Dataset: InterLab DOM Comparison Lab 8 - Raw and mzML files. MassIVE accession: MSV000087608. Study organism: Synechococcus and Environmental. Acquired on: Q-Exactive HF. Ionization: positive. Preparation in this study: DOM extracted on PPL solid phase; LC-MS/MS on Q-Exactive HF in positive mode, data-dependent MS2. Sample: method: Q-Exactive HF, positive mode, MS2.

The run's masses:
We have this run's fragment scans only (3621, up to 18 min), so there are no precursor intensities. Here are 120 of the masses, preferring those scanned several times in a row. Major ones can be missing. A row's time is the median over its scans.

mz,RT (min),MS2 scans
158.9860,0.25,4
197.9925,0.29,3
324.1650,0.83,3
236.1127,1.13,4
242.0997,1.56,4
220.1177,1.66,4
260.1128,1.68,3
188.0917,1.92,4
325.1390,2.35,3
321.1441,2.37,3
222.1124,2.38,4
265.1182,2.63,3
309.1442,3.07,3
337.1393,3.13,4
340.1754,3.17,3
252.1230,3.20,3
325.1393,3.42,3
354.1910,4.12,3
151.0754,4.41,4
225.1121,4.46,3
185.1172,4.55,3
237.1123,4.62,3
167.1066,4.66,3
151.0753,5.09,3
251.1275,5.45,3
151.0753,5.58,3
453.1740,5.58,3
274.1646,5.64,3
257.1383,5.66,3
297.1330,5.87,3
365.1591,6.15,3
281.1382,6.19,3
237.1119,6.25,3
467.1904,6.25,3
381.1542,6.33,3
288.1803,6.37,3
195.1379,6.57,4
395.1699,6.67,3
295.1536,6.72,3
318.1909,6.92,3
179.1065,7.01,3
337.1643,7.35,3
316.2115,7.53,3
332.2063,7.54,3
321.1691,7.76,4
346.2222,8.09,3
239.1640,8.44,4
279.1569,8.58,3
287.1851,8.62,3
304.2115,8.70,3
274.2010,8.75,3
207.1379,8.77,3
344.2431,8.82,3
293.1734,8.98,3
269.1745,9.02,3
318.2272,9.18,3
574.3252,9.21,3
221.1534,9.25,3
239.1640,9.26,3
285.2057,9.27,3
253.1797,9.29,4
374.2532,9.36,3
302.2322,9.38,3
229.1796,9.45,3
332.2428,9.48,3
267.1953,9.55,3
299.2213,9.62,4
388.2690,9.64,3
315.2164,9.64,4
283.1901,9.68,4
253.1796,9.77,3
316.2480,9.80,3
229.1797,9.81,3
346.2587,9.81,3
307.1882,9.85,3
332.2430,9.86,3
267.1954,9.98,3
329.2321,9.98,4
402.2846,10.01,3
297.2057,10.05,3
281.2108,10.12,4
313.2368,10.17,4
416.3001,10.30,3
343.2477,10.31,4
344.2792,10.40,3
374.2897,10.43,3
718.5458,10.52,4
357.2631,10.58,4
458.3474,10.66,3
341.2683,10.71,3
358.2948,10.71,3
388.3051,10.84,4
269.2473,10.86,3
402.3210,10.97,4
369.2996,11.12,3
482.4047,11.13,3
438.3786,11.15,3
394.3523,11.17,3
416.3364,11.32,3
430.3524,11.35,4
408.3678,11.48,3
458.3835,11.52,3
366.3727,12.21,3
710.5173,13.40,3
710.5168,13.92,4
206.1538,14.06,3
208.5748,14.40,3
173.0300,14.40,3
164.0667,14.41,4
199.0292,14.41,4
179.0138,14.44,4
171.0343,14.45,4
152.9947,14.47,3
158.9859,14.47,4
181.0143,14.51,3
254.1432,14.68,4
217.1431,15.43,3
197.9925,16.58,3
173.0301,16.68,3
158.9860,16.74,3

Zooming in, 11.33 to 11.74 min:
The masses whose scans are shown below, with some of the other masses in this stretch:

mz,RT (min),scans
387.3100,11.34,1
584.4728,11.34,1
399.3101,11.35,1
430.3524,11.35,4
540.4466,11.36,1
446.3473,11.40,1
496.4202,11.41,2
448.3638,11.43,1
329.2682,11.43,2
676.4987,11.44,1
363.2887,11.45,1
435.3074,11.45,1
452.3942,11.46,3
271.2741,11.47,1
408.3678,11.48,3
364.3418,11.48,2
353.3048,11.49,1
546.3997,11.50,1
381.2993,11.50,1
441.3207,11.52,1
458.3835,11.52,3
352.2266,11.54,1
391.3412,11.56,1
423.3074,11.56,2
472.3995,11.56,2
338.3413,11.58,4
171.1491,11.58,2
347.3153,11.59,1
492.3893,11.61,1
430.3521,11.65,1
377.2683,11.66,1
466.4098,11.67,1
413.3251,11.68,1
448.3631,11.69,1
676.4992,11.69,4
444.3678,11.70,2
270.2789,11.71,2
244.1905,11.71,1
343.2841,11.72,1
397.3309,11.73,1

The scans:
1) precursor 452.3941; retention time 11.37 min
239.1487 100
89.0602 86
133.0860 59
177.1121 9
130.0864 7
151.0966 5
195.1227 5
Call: [M+NH4]+ of C24H50O6; probably CCCCCCCCCCCCCCOCCOCCOCCOCCOCCO or a near isomer. Likely class: Organooxygen compounds.
Annotated peaks:
- 151.0966: C6H15O4+
- 195.1227: C8H19O5+
- 239.1487: C10H23O6+

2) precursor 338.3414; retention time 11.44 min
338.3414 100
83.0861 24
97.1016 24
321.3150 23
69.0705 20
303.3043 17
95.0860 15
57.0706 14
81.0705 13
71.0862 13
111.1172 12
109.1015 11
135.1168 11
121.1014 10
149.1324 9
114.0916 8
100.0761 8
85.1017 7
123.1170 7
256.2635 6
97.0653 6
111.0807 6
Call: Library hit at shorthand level: FA 22:1 amide | C22H43NO | [M+H]+. (fatty acid amide).
Annotated peaks:
- 57.0706: C4H9+
- 69.0705: C5H9+
- 71.0862: C5H11+
- 81.0705: C6H9+
- 83.0861: C6H11+
- 85.1017: C6H13+
- 95.0860: C7H11+
- 97.0653: C6H9O+
- 97.1016: C7H13+
- 100.0761: C5H10NO+
- 109.1015: C8H13+
- 111.0807: C7H11O+
- 111.1172: C8H15+
- 114.0916: C6H12NO+
- 121.1014: C9H13+
- 123.1170: C9H15+
- 135.1168: C10H15+
- 149.1324: C11H17+
- 303.3043: C22H39+ loss of H2O + NH3
- 321.3150: C22H41O+ loss of NH3
- 338.3414: precursor

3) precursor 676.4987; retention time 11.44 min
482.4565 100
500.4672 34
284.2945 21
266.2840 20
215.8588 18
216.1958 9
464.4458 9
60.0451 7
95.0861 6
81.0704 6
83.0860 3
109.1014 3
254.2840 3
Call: Likely formula C36H69NO10 ([M+H]+, ion C36H70NO10+).
Annotated peaks:
- 60.0451: C2H6NO+
- 81.0704: C6H9+
- 95.0861: C7H11+
- 216.1958: C12H26NO2+
- 266.2840: C18H36N+
- 284.2945: C18H38NO+
- 464.4458: C30H58NO2+
- 482.4565: C30H60NO3+
- 500.4672: C30H62NO4+
Ranked candidates for C36H69NO10 [M+H]+:
- CCCCCCCCCCCCCCCC(O)C(COC1OC(C(=O)O)C(O)C(O)C1O)NC(=O)C(O)CCCCCCCCCC (in silico) (0.19)
- not listed (0.81)

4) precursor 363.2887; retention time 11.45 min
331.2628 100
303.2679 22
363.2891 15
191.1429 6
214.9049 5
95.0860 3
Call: Likely formula C23H38O3 ([M+H]+, ion C23H39O3+).

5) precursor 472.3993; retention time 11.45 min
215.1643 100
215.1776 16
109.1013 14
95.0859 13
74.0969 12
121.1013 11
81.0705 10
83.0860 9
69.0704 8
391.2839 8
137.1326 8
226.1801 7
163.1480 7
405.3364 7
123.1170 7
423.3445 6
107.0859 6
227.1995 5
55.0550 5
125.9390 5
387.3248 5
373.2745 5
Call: Composition C27H54NO5+; not identified further.
Annotated peaks:
- 55.0550: C4H7+
- 69.0704: C5H9+
- 74.0969: C4H12N+
- 81.0705: C6H9+
- 83.0860: C6H11+
- 95.0859: C7H11+
- 107.0859: C8H11+
- 109.1013: C8H13+
- 121.1013: C9H13+
- 123.1170: C9H15+
- 137.1326: C10H17+
- 163.1480: C12H19+
- 215.1643: C12H23O3+
- 226.1801: C13H24NO2+
- 405.3364: C26H45O3+

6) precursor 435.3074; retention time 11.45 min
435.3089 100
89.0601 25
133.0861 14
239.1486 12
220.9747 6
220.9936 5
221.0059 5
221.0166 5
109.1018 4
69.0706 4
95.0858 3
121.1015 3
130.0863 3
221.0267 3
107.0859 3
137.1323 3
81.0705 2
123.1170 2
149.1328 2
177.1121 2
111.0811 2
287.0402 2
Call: Likely formula C24H44O5 ([M+Na]+, ion C24H44NaO5+). Another ion of the same compound would help confirm this.
Annotated peaks:
- 69.0706: C5H9+
- 81.0705: C6H9+
- 95.0858: C7H11+
- 107.0859: C8H11+
- 109.1018: C8H13+
- 111.0811: C7H11O+
- 121.1015: C9H13+
- 123.1170: C9H15+
- 137.1323: C10H17+
- 149.1328: C11H17+
- 435.3089: precursor

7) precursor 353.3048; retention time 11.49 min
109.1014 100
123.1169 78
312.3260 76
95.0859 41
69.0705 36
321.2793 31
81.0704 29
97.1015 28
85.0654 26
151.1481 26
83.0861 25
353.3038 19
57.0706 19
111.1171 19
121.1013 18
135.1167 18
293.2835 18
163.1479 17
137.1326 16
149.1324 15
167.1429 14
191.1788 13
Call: Likely formula C22H40O3 ([M+H]+, ion C22H41O3+).
Annotated peaks:
- 57.0706: C4H9+
- 69.0705: C5H9+
- 81.0704: C6H9+
- 83.0861: C6H11+
- 85.0654: C5H9O+
- 95.0859: C7H11+
- 97.1015: C7H13+
- 109.1014: C8H13+
- 111.1171: C8H15+
- 121.1013: C9H13+
- 123.1169: C9H15+
- 135.1167: C10H15+
- 137.1326: C10H17+
- 149.1324: C11H17+
- 151.1481: C11H19+
- 163.1479: C12H19+
- 167.1429: C11H19O+
- 191.1788: C14H23+
- 321.2793: C21H37O2+ loss of CH4O
- 353.3038: precursor

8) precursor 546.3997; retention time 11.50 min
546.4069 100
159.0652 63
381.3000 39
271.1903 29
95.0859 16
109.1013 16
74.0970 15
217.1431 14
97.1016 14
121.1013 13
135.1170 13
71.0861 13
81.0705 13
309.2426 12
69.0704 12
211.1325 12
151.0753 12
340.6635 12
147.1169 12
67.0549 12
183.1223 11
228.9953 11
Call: Formula candidates: C29H56NO8+, score 0.78. Under C29H56NO8+: assigned ions: 381.3000 C23H41O4+, 309.2426 C19H33O3+, 271.1903 C15H27O4+, 217.1431 C11H21O4+, 211.1325 C12H19O3+, 159.0652 C7H11O4+, 151.0753 C9H11O2+, 147.1169 C11H15+, 135.1170 C10H15+, 121.1013 C9H13+, 109.1013 C8H13+, 97.1016 C7H13+, 95.0859 C7H11+, 81.0705 C6H9+, 71.0861 C5H11+, 69.0704 C5H9+, 67.0549 C5H7+. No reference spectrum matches.

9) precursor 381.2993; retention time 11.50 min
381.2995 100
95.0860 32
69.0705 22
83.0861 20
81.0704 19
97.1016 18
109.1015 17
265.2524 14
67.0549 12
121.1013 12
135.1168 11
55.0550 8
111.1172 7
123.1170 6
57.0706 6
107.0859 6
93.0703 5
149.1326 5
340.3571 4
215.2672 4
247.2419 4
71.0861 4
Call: Composition C23H41O4+; not identified further. Likely class: Glycerolipids.
Annotated peaks:
- 55.0550: C4H7+
- 57.0706: C4H9+
- 67.0549: C5H7+
- 69.0705: C5H9+
- 71.0861: C5H11+
- 81.0704: C6H9+
- 83.0861: C6H11+
- 93.0703: C7H9+
- 95.0860: C7H11+
- 97.1016: C7H13+
- 107.0859: C8H11+
- 109.1015: C8H13+
- 111.1172: C8H15+
- 121.1013: C9H13+
- 123.1170: C9H15+
- 135.1168: C10H15+
- 149.1326: C11H17+
- 247.2419: C18H31+
- 265.2524: C18H33O+
- 381.2995: precursor

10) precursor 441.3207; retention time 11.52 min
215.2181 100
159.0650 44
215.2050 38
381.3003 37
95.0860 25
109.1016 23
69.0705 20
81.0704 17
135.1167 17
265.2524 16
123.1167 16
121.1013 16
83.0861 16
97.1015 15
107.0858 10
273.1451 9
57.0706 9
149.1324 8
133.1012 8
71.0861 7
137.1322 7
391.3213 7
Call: Best ion formula, uncertain: C25H45O6+.
Annotated peaks:
- 57.0706: C4H9+
- 69.0705: C5H9+
- 71.0861: C5H11+
- 81.0704: C6H9+
- 83.0861: C6H11+
- 95.0860: C7H11+
- 97.1015: C7H13+
- 107.0858: C8H11+
- 109.1016: C8H13+
- 121.1013: C9H13+
- 123.1167: C9H15+
- 133.1012: C10H13+
- 135.1167: C10H15+
- 137.1322: C10H17+
- 149.1324: C11H17+
- 159.0650: C7H11O4+
- 265.2524: C18H33O+
- 381.3003: C23H41O4+ loss of C2H4O2

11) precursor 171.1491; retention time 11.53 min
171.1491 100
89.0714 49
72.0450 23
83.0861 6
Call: Likely formula C9H18N2O ([M+H]+, ion C9H19N2O+).
Annotated peaks:
- 72.0450: C3H6NO+ loss of C6H13N
- 83.0861: C6H11+ loss of C3H8N2O
- 89.0714: C3H9N2O+ loss of C6H10
- 171.1491: precursor
Ranked candidates for C9H18N2O [M+H]+:
- 3-Cyclohexyl-1,1-dimethylurea, CN(C)C(=O)NC1CCCCC1 (0.28)
- not listed (0.72)

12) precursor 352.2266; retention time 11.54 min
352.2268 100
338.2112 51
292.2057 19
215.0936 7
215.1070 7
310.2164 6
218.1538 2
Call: Likely formula C23H29NO2 ([M+H]+, ion C23H30NO2+).
Annotated peaks:
- 215.0936: C13H13NO2+•
- 215.1070: C14H15O2+
- 218.1538: C14H20NO+
- 292.2057: C21H26N+ loss of C2H4O2
- 310.2164: C21H28NO+ loss of C2H2O
- 338.2112: C22H28NO2+ loss of CH2
- 352.2268: precursor

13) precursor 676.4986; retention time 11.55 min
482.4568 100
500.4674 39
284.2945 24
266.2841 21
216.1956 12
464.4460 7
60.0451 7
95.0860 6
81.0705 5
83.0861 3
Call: Likely formula C36H69NO10 ([M+H]+, ion C36H70NO10+).
Annotated peaks:
- 60.0451: C2H6NO+
- 81.0705: C6H9+
- 95.0860: C7H11+
- 216.1956: C12H26NO2+
- 266.2841: C18H36N+
- 284.2945: C18H38NO+
- 464.4460: C30H58NO2+
- 482.4568: C30H60NO3+
- 500.4674: C30H62NO4+
Ranked candidates for C36H69NO10 [M+H]+:
- CCCCCCCCCCCCCCCC(O)C(COC1OC(C(=O)O)C(O)C(O)C1O)NC(=O)C(O)CCCCCCCCCC (in silico) (0.19)
- not listed (0.81)

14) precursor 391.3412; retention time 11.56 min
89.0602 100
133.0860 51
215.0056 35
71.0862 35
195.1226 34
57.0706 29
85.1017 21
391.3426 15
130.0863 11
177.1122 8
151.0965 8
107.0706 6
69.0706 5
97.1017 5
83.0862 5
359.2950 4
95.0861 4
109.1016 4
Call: Tentatively 2-[2-[2-(2-tetradecoxyethoxy)ethoxy]ethoxy]ethanol, CCCCCCCCCCCCCCOCCOCCOCCOCCO or a related isomer (C22H46O5, [M+H]+).
Annotated peaks:
- 57.0706: C4H9+
- 69.0706: C5H9+
- 71.0862: C5H11+
- 83.0862: C6H11+
- 85.1017: C6H13+
- 95.0861: C7H11+
- 97.1017: C7H13+
- 107.0706: C4H11O3+
- 151.0965: C6H15O4+
- 195.1226: C8H19O5+
- 391.3426: precursor

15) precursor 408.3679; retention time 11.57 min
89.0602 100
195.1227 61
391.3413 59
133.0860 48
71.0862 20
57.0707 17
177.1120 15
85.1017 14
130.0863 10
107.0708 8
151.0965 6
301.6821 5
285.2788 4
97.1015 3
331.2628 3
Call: Appears at about the same time as scan 14, and the two masses fit one molecule, C22H46O5, as [M+H]+ there and [M+NH4]+ here. Tentatively 2-[2-[2-(2-tetradecoxyethoxy)ethoxy]ethoxy]ethanol, CCCCCCCCCCCCCCOCCOCCOCCOCCO or a related isomer (C22H46O5, [M+NH4]+).
Annotated peaks:
- 57.0707: C4H9+
- 71.0862: C5H11+
- 85.1017: C6H13+
- 107.0708: C4H11O3+
- 151.0965: C6H15O4+
- 195.1227: C8H19O5+

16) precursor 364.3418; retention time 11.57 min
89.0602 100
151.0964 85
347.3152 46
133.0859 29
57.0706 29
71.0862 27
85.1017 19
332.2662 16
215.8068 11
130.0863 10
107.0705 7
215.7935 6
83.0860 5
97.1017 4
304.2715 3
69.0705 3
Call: Tentatively 2-[2-(2-tetradecoxyethoxy)ethoxy]ethanol, CCCCCCCCCCCCCCOCCOCCOCCO or a related isomer (C20H42O4, [M+NH4]+).
Annotated peaks:
- 57.0706: C4H9+
- 71.0862: C5H11+
- 83.0860: C6H11+
- 85.1017: C6H13+
- 107.0705: C4H11O3+
- 151.0964: C6H15O4+
- 347.3152: C20H43O4+ loss of NH3

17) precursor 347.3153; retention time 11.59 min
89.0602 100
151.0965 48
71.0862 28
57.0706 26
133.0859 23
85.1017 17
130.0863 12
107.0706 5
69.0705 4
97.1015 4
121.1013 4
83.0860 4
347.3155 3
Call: [M+H]+ of C20H42O4; probably 2-[2-(2-tetradecoxyethoxy)ethoxy]ethanol, CCCCCCCCCCCCCCOCCOCCOCCO or a near isomer. Likely class: Organooxygen compounds.
Annotated peaks:
- 57.0706: C4H9+
- 71.0862: C5H11+
- 85.1017: C6H13+
- 107.0706: C4H11O3+
- 151.0965: C6H15O4+
- 347.3155: precursor

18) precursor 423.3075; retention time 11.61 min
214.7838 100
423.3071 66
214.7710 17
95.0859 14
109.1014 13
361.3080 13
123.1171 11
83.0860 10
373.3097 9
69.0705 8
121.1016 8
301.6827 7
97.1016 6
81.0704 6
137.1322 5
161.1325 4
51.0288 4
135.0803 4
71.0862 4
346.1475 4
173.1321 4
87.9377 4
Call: By mass alone: 123.1171 C9H15+, 121.1016 C9H13+, 109.1014 C8H13+, 97.1016 C7H13+, 95.0859 C7H11+, 83.0860 C6H11+, 81.0704 C6H9+, 69.0705 C5H9+. No confident formula. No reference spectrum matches.

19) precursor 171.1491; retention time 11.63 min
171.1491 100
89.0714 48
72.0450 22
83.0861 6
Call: Likely formula C9H18N2O ([M+H]+, ion C9H19N2O+).
Annotated peaks:
- 72.0450: C3H6NO+ loss of C6H13N
- 83.0861: C6H11+ loss of C3H8N2O
- 89.0714: C3H9N2O+ loss of C6H10
- 171.1491: precursor
Ranked candidates for C9H18N2O [M+H]+:
- 3-Cyclohexyl-1,1-dimethylurea, CN(C)C(=O)NC1CCCCC1 (0.28)
- not listed (0.72)

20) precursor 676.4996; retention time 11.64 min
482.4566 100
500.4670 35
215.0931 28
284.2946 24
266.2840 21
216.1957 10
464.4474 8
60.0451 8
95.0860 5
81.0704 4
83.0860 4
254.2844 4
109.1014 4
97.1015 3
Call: Likely formula C36H69NO10 ([M+H]+, ion C36H70NO10+).
Annotated peaks:
- 60.0451: C2H6NO+
- 95.0860: C7H11+
- 216.1957: C12H26NO2+
- 266.2840: C18H36N+
- 284.2946: C18H38NO+
- 464.4474: C30H58NO2+
- 482.4566: C30H60NO3+
- 500.4670: C30H62NO4+
Ranked candidates for C36H69NO10 [M+H]+:
- CCCCCCCCCCCCCCCC(O)C(COC1OC(C(=O)O)C(O)C(O)C1O)NC(=O)C(O)CCCCCCCCCC (in silico) (0.19)
- not listed (0.81)

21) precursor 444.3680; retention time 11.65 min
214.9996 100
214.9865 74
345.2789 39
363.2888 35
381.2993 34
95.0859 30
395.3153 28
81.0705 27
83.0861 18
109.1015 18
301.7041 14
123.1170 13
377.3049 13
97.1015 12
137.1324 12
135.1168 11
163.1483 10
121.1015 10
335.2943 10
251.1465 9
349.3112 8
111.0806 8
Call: Best ion formula, uncertain: C25H50NO5+.

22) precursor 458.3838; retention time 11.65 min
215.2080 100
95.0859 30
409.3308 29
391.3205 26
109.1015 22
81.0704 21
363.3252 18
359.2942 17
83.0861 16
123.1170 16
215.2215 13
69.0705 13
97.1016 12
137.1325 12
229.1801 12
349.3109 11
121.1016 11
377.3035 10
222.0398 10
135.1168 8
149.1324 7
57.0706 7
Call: Likely formula C26H48O5 ([M+NH4]+, ion C26H52NO5+). Likely class: Fatty Acyls.
Annotated peaks:
- 57.0706: C4H9+
- 69.0705: C5H9+
- 81.0704: C6H9+
- 83.0861: C6H11+
- 95.0859: C7H11+
- 97.1016: C7H13+
- 109.1015: C8H13+
- 121.1016: C9H13+
- 123.1170: C9H15+
- 135.1168: C10H15+
- 137.1325: C10H17+
- 149.1324: C11H17+
- 229.1801: C13H25O3+
- 349.3109: C23H41O2+
- 359.2942: C24H39O2+
- 391.3205: C25H43O3+

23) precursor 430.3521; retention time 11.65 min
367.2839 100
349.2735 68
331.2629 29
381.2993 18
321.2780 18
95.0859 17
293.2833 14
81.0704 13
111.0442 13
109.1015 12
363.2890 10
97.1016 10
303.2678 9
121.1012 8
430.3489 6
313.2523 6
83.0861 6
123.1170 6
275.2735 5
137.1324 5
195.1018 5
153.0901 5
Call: Likely formula C24H44O5 ([M+NH4]+, ion C24H48NO5+).
Annotated peaks:
- 81.0704: C6H9+
- 83.0861: C6H11+
- 95.0859: C7H11+
- 97.1016: C7H13+
- 109.1015: C8H13+
- 111.0442: C6H7O2+
- 121.1012: C9H13+
- 123.1170: C9H15+
- 137.1324: C10H17+
- 195.1018: C11H15O3+
- 313.2523: C22H33O+
- 331.2629: C22H35O2+
- 349.2735: C22H37O3+
- 363.2890: C23H39O3+
- 367.2839: C22H39O4+
- 430.3489: precursor
Ranked candidates for C24H44O5 [M+NH4]+:
- CCCCCCCCCCCCCCCCC1(OC)C=CC(CC(=O)OC)OO1 (0.17)
- not listed (0.83)

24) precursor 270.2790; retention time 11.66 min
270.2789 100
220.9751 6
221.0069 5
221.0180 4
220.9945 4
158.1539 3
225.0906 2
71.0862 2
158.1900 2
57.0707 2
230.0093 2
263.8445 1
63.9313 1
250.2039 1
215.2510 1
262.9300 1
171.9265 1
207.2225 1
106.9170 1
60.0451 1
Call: Best ion formula, uncertain: C17H36NO+.

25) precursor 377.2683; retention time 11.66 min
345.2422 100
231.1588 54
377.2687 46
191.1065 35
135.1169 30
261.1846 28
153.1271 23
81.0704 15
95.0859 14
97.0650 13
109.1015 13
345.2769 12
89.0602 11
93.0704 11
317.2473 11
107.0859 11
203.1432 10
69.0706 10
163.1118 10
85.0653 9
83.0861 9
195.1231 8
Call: Likely formula C23H36O4 ([M+H]+, ion C23H37O4+).
Annotated peaks:
- 69.0706: C5H9+
- 81.0704: C6H9+
- 83.0861: C6H11+
- 85.0653: C5H9O+
- 93.0704: C7H9+
- 95.0859: C7H11+
- 97.0650: C6H9O+
- 107.0859: C8H11+
- 109.1015: C8H13+
- 135.1169: C10H15+
- 153.1271: C10H17O+
- 163.1118: C11H15O+
- 191.1065: C12H15O2+
- 203.1432: C14H19O+
- 231.1588: C12H23O4+
- 261.1846: C17H25O2+
- 317.2473: C21H33O2+ loss of C2H4O2
- 345.2422: C22H33O3+ loss of CH4O
- 377.2687: precursor

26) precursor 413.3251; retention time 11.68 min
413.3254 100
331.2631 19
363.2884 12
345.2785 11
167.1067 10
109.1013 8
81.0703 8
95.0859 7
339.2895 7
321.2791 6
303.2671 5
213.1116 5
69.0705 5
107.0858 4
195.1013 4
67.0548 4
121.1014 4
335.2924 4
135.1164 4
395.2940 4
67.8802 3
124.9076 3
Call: Comes out with scan 23, and together they fit one molecule, C24H44O5, as [M+NH4]+ there and [M+H]+ here. The ion is then C24H45O5+.
Annotated peaks:
- 67.0548: C5H7+
- 69.0705: C5H9+
- 81.0703: C6H9+
- 95.0859: C7H11+
- 107.0858: C8H11+
- 109.1013: C8H13+
- 121.1014: C9H13+
- 135.1164: C10H15+
- 167.1067: C10H15O2+
- 195.1013: C11H15O3+
- 213.1116: C11H17O4+
- 321.2791: C21H37O2+ loss of C3H8O3
- 331.2631: C22H35O2+
- 339.2895: C21H39O3+ loss of C3H6O2
- 345.2785: C23H37O2+
- 413.3254: precursor
Ranked candidates for C24H44O5 [M+H]+:
- CCCCCCCCCCCCCCCCC1(OC)C=CC(CC(=O)OC)OO1 (0.22)
- not listed (0.78)

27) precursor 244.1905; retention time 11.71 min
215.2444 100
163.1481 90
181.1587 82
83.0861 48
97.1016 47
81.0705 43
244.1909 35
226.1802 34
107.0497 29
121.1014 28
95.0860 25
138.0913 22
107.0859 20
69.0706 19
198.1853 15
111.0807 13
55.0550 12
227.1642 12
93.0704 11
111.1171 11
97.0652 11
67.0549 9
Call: Composition C13H26NO3+; not identified further.
Annotated peaks:
- 55.0550: C4H7+
- 67.0549: C5H7+
- 69.0706: C5H9+
- 81.0705: C6H9+
- 83.0861: C6H11+
- 93.0704: C7H9+
- 95.0860: C7H11+
- 97.0652: C6H9O+
- 97.1016: C7H13+
- 107.0497: C7H7O+
- 107.0859: C8H11+
- 111.0807: C7H11O+
- 111.1171: C8H15+
- 121.1014: C9H13+
- 163.1481: C12H19+
- 181.1587: C12H21O+ loss of CH5NO2
- 198.1853: C12H24NO+ loss of CH2O2
- 226.1802: C13H24NO2+ loss of H2O
- 227.1642: C13H23O3+ loss of NH3
- 244.1909: precursor

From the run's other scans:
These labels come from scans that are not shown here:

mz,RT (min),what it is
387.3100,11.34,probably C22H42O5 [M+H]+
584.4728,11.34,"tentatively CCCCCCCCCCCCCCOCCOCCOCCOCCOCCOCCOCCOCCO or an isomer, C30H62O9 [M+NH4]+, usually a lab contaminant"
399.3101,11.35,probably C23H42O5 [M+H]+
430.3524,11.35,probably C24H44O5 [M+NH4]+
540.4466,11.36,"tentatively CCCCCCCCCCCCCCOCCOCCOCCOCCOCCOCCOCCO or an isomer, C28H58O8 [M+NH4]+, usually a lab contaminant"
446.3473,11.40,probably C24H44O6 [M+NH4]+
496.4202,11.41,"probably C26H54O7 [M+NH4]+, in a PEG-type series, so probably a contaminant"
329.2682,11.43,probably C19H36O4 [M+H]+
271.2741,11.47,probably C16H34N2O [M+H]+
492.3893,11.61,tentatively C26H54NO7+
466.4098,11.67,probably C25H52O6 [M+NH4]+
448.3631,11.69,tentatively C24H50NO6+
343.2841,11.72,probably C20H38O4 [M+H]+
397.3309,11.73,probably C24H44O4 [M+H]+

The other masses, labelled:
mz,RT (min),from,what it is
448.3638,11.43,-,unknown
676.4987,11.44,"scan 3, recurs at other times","probably C36H69NO10 [M+H]+ (perhaps background, or a peak's tail)"
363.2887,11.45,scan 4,probably C23H38O3 [M+H]+
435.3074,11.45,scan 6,probably C24H44O5 [M+Na]+
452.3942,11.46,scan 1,"likely CCCCCCCCCCCCCCOCCOCCOCCOCCOCCO or an isomer, C24H50O6 [M+NH4]+, usually a lab contaminant"
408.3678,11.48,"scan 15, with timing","probably [M+NH4]+ of the molecule that gives 391.3412 (C22H46O5), usually a lab contaminant"
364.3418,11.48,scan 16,"tentatively 2-[2-(2-tetradecoxyethoxy)ethoxy]ethanol or an isomer, C20H42O4 [M+NH4]+, usually a lab contaminant"
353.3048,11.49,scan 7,probably C22H40O3 [M+H]+
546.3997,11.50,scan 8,unknown
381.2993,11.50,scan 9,C23H41O4+
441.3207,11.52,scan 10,tentatively C25H45O6+
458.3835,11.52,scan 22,probably C26H48O5 [M+NH4]+
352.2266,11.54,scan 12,probably C23H29NO2 [M+H]+
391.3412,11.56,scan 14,"tentatively 2-[2-[2-(2-tetradecoxyethoxy)ethoxy]ethoxy]ethanol or an isomer, C22H46O5 [M+H]+, usually a lab contaminant"
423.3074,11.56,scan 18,unknown
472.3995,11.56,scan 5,C27H54NO5+
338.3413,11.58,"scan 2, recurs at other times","putatively FA 22:1 amide, C22H43NO [M+H]+, usually a lab contaminant (perhaps background, or a peak's tail)"
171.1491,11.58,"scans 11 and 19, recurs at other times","probably C9H18N2O [M+H]+ (perhaps background, or a peak's tail)"
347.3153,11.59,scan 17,"likely 2-[2-(2-tetradecoxyethoxy)ethoxy]ethanol or an isomer, C20H42O4 [M+H]+, usually a lab contaminant"
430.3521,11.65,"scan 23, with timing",probably [M+NH4]+ of the molecule that gives 413.3251 (C24H44O5)
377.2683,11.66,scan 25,probably C23H36O4 [M+H]+
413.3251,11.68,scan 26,probably C24H44O5 [M+H]+
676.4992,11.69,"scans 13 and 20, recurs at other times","probably C36H69NO10 [M+H]+ (perhaps background, or a peak's tail)"
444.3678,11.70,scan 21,tentatively C25H50NO5+
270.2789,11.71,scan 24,tentatively C17H36NO+
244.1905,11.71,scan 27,C13H26NO3+

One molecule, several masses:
- At 11.56 min, 2 masses probably come from one molecule, tentatively 2-[2-[2-(2-tetradecoxyethoxy)ethoxy]ethoxy]ethanol or an isomer (C22H46O5), usually a lab contaminant: 391.3412 [M+H]+ and 408.3678 [M+NH4]+.
- At 11.68 min, 2 masses probably come from one molecule, C24H44O5: 413.3251 [M+H]+ and 430.3521 [M+NH4]+.